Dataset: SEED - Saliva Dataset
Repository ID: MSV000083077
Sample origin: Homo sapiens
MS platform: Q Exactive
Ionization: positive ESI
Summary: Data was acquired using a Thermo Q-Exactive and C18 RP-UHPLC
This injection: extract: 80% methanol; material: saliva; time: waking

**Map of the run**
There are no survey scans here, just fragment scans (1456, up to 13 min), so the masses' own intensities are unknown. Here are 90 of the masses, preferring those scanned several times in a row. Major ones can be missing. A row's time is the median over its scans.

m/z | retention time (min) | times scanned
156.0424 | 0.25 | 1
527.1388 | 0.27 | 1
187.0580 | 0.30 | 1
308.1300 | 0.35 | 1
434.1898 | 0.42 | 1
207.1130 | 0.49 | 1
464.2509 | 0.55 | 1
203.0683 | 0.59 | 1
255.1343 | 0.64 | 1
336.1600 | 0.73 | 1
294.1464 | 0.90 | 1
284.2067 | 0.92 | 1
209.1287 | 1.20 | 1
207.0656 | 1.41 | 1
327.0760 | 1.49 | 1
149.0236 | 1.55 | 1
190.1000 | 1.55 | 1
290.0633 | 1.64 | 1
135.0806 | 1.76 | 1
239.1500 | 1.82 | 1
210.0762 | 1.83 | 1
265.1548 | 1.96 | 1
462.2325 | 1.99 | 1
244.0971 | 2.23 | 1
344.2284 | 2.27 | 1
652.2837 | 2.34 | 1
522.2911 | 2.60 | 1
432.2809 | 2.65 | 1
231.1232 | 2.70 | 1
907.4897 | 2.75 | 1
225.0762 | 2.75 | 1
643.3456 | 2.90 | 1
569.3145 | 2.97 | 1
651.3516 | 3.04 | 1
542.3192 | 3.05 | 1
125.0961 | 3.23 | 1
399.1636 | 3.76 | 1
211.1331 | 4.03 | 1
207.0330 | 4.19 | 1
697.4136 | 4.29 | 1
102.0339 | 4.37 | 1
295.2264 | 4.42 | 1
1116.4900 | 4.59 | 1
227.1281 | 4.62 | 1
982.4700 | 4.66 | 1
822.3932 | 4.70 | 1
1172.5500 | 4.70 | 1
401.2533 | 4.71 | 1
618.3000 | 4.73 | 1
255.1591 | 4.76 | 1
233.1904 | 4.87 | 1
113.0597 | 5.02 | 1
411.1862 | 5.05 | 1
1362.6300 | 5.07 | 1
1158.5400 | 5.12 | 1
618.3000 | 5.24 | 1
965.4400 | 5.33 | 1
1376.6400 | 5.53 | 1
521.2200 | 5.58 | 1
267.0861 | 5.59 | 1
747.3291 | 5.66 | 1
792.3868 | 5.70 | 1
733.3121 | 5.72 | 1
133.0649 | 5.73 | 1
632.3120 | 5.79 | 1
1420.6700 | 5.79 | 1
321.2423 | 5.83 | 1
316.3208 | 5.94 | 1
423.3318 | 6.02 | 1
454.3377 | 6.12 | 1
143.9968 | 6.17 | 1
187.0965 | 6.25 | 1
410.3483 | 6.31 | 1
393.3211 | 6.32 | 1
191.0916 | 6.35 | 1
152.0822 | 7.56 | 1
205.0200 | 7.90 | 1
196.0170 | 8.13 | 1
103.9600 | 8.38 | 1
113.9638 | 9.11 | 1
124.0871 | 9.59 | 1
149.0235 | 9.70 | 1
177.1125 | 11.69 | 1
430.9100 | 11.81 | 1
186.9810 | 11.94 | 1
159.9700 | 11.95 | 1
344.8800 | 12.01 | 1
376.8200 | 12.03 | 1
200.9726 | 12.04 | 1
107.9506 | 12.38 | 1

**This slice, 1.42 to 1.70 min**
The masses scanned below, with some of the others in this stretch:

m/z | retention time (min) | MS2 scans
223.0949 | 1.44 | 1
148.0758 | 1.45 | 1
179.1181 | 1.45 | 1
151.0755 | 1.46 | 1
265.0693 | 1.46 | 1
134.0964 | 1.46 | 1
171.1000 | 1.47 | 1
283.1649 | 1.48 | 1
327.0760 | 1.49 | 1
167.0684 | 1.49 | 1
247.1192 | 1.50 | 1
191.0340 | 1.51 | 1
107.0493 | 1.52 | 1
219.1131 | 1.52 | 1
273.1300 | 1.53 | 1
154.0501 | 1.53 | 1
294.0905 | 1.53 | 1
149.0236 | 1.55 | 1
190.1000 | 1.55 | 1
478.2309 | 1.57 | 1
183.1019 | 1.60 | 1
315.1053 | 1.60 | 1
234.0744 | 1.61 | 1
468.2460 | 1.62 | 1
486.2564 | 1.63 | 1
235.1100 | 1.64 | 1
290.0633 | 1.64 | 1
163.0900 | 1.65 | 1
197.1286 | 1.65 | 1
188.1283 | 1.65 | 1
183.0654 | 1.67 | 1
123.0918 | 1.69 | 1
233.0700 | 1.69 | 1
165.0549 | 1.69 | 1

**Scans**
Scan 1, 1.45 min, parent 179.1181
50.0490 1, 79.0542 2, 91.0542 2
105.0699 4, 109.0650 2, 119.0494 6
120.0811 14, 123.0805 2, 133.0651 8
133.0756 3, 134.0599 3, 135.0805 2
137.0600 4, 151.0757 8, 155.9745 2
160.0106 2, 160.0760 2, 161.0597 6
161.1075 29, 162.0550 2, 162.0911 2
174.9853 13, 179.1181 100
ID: Ion formula C10H15N2O+; adduct and structure open. Estimated probability 1.00.
Fragment ions: 79.0542 C6H7+ | 91.0542 C7H7+ (loss of C3H8N2O) | 105.0699 C8H9+ (loss of C2H6N2O) | 109.0650 C7H9O+ (loss of C3H6N2) | 119.0494 C8H7O+ (loss of C2H8N2) | 120.0811 C8H10N+ (loss of C2H5NO) | 123.0805 C8H11O+ (loss of C2H4N2) | 133.0651 C9H9O+ (loss of CH6N2) | 133.0756 C8H9N2+ (loss of C2H6O) | 134.0599 C8H8NO+ (loss of C2H7N) | 135.0805 C9H11O+ (loss of CH4N2) | 161.1075 C10H13N2+ (loss of H2O) | 162.0911 C10H12NO+ (loss of NH3) | 179.1181 precursor

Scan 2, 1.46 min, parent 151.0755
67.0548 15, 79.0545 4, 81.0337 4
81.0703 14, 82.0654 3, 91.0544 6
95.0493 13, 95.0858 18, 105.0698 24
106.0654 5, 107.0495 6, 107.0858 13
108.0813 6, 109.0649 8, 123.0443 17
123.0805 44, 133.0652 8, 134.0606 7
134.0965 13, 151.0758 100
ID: Ion formula C9H11O2+; adduct and structure open. Estimated probability 1.00.
Fragment ions: 67.0548 C5H7+ (loss of C4H4O2) | 79.0545 C6H7+ (loss of C3H4O2) | 81.0337 C5H5O+ (loss of C4H6O) | 81.0703 C6H9+ (loss of C3H2O2) | 91.0544 C7H7+ (loss of C2H4O2) | 95.0493 C6H7O+ (loss of C3H4O) | 95.0858 C7H11+ (loss of C2O2) | 105.0698 C8H9+ (loss of CH2O2) | 107.0495 C7H7O+ (loss of C2H4O) | 107.0858 C8H11+ (loss of CO2) | 109.0649 C7H9O+ (loss of C2H2O) | 123.0443 C7H7O2+ (loss of C2H4) | 123.0805 C8H11O+ (loss of CO) | 133.0652 C9H9O+ (loss of H2O) | 151.0758 precursor

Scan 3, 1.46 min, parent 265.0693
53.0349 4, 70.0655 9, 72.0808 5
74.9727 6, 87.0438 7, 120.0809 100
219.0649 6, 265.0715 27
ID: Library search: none. Formula: undetermined. By mass alone: 87.0438 C4H7O2+, 72.0808 C4H10N+, 70.0655 C4H8N+.

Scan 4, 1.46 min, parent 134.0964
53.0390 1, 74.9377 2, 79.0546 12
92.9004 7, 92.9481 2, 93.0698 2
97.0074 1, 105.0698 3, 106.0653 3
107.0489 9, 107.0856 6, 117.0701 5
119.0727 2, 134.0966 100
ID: Ion formula C9H12N+; adduct and structure open. Estimated probability 0.98.
Fragment ions: 53.0390 C4H5+ (loss of C5H7N) | 79.0546 C6H7+ (loss of C3H5N) | 93.0698 C7H9+ (loss of C2H3N) | 105.0698 C8H9+ (loss of CH3N) | 106.0653 C7H8N+ (loss of C2H4) | 107.0856 C8H11+ (loss of HCN) | 117.0701 C9H9+ (loss of NH3) | 119.0727 C8H9N+• | 134.0966 precursor
Chance of each structure: Gepefrine, CC(N)Cc1cccc(O)c1 as [M+H-H2O]+ (0.14) | Tetrahydroisoquinoline, c1ccc2c(c1)CCNC2 as [M+H]+ (0.06) | 4-(3-aminopropyl)phenol, NCCCc1ccc(O)cc1 as [M+H-H2O]+ (0.03) | not listed (0.77)

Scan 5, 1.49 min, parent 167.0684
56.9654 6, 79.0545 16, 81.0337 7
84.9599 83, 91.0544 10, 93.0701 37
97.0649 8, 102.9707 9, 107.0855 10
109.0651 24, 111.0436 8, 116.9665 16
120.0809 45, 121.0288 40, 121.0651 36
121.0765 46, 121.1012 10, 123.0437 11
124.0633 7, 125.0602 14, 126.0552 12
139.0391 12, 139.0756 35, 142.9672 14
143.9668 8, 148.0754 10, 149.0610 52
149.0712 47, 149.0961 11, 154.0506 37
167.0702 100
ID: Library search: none. Formula: undetermined. By mass alone: 139.0391 C7H7O3+, 126.0552 C6H8NO2+, 125.0602 C7H9O2+, 121.0765 C7H9N2+, 107.0855 C8H11+, 97.0649 C6H9O+.

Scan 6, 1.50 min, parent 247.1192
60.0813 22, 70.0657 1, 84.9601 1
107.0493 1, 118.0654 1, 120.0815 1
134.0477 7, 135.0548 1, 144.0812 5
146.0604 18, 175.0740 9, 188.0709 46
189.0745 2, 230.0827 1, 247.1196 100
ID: Ion formula probably C12H15N4O2+. A better scan would help confirm this. Estimated probability 0.81.
Fragment ions: 60.0813 C3H10N+ | 134.0477 C7H6N2O+• | 144.0812 C10H10N+ | 146.0604 C9H8NO+ | 175.0740 C9H9N3O+• | 188.0709 C11H10NO2+ (loss of CH5N3) | 247.1196 precursor

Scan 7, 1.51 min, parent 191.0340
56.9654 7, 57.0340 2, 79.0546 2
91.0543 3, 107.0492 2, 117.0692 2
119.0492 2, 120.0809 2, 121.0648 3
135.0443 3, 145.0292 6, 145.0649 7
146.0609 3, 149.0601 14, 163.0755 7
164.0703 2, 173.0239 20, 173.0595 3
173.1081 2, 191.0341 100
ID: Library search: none. Formula: undetermined. Precursor loses H2O to 173.0239, CH2O2 to 145.0292.

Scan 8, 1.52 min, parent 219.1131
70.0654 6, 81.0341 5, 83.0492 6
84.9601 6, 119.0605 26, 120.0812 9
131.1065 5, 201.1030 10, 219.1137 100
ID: C12H15N2O2+; most likely C12H14N2O2 as [M+H]+. No structure assigned. Estimated probability 0.93.
Fragment ions: 70.0654 C4H8N+ | 81.0341 C5H5O+ | 83.0492 C5H7O+ | 119.0605 C7H7N2+ | 120.0812 C8H10N+ (loss of C4H5NO2) | 201.1030 C12H13N2O+ (loss of H2O) | 219.1137 precursor
Chance of each structure for C12H14N2O2 [M+H]+: 5-(benzimidazol-1-yl)pentanoic acid, O=C(O)CCCCn1cnc2ccccc21 (0.17) | not listed (0.83)

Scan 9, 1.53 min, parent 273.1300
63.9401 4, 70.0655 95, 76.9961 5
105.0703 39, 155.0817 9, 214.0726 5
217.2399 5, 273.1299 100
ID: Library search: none. Tentative formulas, best first: C8H21N2O8+ 0.15. By mass alone: 105.0703 C8H9+, 70.0655 C4H8N+. Commonly read as 70.0655 (proline immonium), though other structures fit.

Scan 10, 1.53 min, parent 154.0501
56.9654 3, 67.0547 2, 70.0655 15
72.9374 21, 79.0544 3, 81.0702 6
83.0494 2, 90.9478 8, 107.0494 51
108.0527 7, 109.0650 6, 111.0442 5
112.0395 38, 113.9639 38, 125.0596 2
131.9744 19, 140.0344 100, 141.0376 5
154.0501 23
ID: C7H8NO3+; most likely C7H7NO3 as [M+H]+. No structure assigned. Estimated probability 0.95. Class: Pyridines and derivatives.
Fragment ions: 70.0655 C4H8N+ (loss of C3O3) | 111.0442 C6H7O2+ (loss of HNCO) | 112.0395 C5H6NO2+ (loss of C2H2O) | 140.0344 C6H6NO3+ (loss of CH2) | 154.0501 precursor
Chance of each structure for C7H7NO3 [M+H]+: methyl 3-hydroxypyridine-2-carboxylate, COC(=O)c1ncccc1O (0.09) | methyl 5-hydroxypyridine-2-carboxylate, COC(=O)c1ccc(O)cn1 (0.06) | methyl 4-methylidene-5-oxo-1H-pyrrole-2-carboxylate, C=C1C=C(C(=O)OC)NC1=O (0.03) | not listed (0.82)

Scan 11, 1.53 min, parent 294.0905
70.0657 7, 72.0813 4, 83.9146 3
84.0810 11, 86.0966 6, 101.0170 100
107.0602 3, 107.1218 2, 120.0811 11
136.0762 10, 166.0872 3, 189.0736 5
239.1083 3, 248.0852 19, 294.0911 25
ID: C13H16N3O3S+; most likely C13H15N3O3S as [M+H]+. No structure assigned. Estimated probability 0.75.
Fragment ions: 70.0657 C4H8N+ | 72.0813 C4H10N+ | 84.0810 C5H10N+ | 86.0966 C5H12N+ | 101.0170 C3H5N2S+ | 120.0811 C8H10N+ | 136.0762 C8H10NO+ | 189.0736 C12H13S+ | 248.0852 C12H14N3OS+ (loss of CH2O2) | 294.0911 precursor
Chance of each structure for C13H15N3O3S [M+H]+: NC1=NC(C(=O)NC(Cc2ccccc2)C(=O)O)CS1 (in silico) (0.21) | not listed (0.79)

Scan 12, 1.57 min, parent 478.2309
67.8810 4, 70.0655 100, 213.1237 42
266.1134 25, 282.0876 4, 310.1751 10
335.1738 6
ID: C22H32N5O7+; most likely C22H31N5O7 as [M+H]+. No structure assigned. Estimated probability 0.97.
Fragment ions: 70.0655 C4H8N+ | 213.1237 C10H17N2O3+ | 266.1134 C12H16N3O4+
Chance of each structure for C22H31N5O7 [M+H]+: O=C1CCC(C(=O)NCC(=O)N2CCCC2C(=O)N2CCCC2C(=O)N2CCCC2C(=O)O)N1 (in silico) (0.20) | not listed (0.80)

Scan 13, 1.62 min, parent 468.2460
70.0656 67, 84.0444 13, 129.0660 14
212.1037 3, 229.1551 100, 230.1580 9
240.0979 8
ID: Ion formula C21H34N5O7+; adduct and structure open. Estimated probability 0.99.
Fragment ions: 70.0656 C4H8N+ | 84.0444 C4H6NO+ | 129.0660 C5H9N2O2+ | 229.1551 C11H21N2O3+ | 240.0979 C10H14N3O4+

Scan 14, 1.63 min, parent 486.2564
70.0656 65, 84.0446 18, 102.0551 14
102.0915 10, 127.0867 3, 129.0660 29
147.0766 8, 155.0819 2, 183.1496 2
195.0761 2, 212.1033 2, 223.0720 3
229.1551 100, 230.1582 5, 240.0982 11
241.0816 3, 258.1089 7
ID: Ion formula C21H36N5O8+; adduct and structure open. Estimated probability 1.00.
Fragment ions: 70.0656 C4H8N+ | 84.0446 C4H6NO+ | 102.0551 C4H8NO2+ | 102.0915 C5H12NO+ | 129.0660 C5H9N2O2+ | 147.0766 C5H11N2O3+ | 229.1551 C11H21N2O3+ | 240.0982 C10H14N3O4+ | 258.1089 C10H16N3O5+

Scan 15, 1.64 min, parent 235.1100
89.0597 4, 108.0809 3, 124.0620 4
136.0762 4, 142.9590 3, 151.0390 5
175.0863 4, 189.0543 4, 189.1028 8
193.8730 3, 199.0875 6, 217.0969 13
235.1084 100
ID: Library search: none. Formula: undetermined. By mass alone: 136.0762 C8H10NO+, 89.0597 C4H9O2+. Commonly read as 136.0762 (tyrosine immonium), 89.0597 (polyethylene glycol unit), though other structures fit.

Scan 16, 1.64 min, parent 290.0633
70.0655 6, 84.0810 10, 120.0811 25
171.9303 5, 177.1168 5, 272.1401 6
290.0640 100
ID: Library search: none. Tentative formulas, best first: C18H12NOS+ 0.12. By mass alone: 120.0811 C8H10N+, 84.0810 C5H10N+, 70.0655 C4H8N+. Commonly read as 120.0811 (phenylalanine immonium), 84.0810 (lysine or pipecolate immonium), 70.0655 (proline immonium), though other structures fit.

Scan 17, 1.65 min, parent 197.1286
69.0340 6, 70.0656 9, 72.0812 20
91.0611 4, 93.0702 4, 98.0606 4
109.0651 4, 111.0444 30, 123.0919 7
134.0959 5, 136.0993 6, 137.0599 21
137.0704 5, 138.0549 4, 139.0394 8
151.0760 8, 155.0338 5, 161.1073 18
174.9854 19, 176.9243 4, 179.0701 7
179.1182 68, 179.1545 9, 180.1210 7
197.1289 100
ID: Ion formula C10H17N2O2+; adduct and structure open. Estimated probability 0.97.
Fragment ions: 69.0340 C4H5O+ | 70.0656 C4H8N+ | 72.0812 C4H10N+ | 93.0702 C7H9+ | 98.0606 C5H8NO+ (loss of C5H9NO) | 109.0651 C7H9O+ (loss of C3H8N2O) | 111.0444 C6H7O2+ (loss of C4H10N2) | 123.0919 C7H11N2+ (loss of C3H6O2) | 134.0959 C9H12N+ (loss of CH5NO2) | 137.0599 C8H9O2+ (loss of C2H8N2) | 137.0704 C7H9N2O+ (loss of C3H8O) | 138.0549 C7H8NO2+ (loss of C3H9N) | 151.0760 C9H11O2+ (loss of CH6N2) | 161.1073 C10H13N2+ (loss of 2 H2O) | 179.1182 C10H15N2O+ (loss of H2O) | 197.1289 precursor

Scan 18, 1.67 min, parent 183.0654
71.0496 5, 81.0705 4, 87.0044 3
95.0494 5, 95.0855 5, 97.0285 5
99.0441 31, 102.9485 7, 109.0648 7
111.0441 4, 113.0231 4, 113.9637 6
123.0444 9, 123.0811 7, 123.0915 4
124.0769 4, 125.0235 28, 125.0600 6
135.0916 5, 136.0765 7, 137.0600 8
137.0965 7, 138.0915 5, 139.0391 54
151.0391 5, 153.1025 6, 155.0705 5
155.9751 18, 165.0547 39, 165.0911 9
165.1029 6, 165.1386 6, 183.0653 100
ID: C9H11O4+; most likely C9H10O4 as [M+H]+. No structure assigned. Estimated probability 0.92.
Fragment ions: 71.0496 C4H7O+ | 81.0705 C6H9+ | 95.0494 C6H7O+ (loss of C3H4O3) | 95.0855 C7H11+ (loss of C2O4) | 97.0285 C5H5O2+ (loss of C4H6O2) | 99.0441 C5H7O2+ (loss of C4H4O2) | 109.0648 C7H9O+ (loss of C2H2O3) | 111.0441 C6H7O2+ (loss of C3H4O2) | 113.0231 C5H5O3+ (loss of C4H6O) | 123.0444 C7H7O2+ (loss of C2H4O2) | 125.0235 C6H5O3+ (loss of C3H6O) | 125.0600 C7H9O2+ (loss of C2H2O2) | 137.0600 C8H9O2+ (loss of CH2O2) | 139.0391 C7H7O3+ (loss of C2H4O) | 151.0391 C8H7O3+ (loss of CH4O) | 155.0705 C8H11O3+ (loss of CO) | 165.0547 C9H9O3+ (loss of H2O) | 183.0653 precursor

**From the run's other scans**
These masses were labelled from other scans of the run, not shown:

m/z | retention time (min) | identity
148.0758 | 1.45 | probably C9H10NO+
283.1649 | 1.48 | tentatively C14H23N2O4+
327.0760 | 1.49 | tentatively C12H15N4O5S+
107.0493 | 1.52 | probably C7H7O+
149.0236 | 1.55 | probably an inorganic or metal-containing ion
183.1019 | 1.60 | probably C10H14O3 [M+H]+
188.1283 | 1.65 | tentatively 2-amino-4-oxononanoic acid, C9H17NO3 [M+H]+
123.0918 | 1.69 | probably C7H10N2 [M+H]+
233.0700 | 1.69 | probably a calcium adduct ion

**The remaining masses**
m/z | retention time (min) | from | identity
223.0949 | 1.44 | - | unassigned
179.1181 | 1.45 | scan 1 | C10H15N2O+
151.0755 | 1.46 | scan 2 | C9H11O2+
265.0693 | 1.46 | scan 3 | unassigned
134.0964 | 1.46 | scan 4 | C9H12N+
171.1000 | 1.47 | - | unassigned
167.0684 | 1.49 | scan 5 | unassigned
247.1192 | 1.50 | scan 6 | tentatively C12H15N4O2+
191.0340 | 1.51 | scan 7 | unassigned
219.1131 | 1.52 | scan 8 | probably C12H14N2O2 [M+H]+
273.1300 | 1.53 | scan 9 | unassigned
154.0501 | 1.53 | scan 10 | probably C7H7NO3 [M+H]+
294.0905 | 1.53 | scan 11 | probably C13H15N3O3S [M+H]+
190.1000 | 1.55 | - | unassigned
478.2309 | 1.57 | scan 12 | probably C22H31N5O7 [M+H]+
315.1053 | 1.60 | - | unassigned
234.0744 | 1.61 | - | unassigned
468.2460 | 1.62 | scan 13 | C21H34N5O7+
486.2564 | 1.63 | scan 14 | C21H36N5O8+
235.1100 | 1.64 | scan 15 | unassigned
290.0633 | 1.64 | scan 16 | unassigned
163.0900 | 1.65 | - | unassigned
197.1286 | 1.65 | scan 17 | C10H17N2O2+
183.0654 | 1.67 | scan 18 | probably C9H10O4 [M+H]+
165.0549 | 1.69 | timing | probably [M+H-H2O]+ of the molecule that gives 183.0654 (C9H10O4)

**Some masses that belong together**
- At 1.67 min, 2 masses probably come from one molecule, C9H10O4: 183.0654 [M+H]+ and 165.0549 [M+H-H2O]+.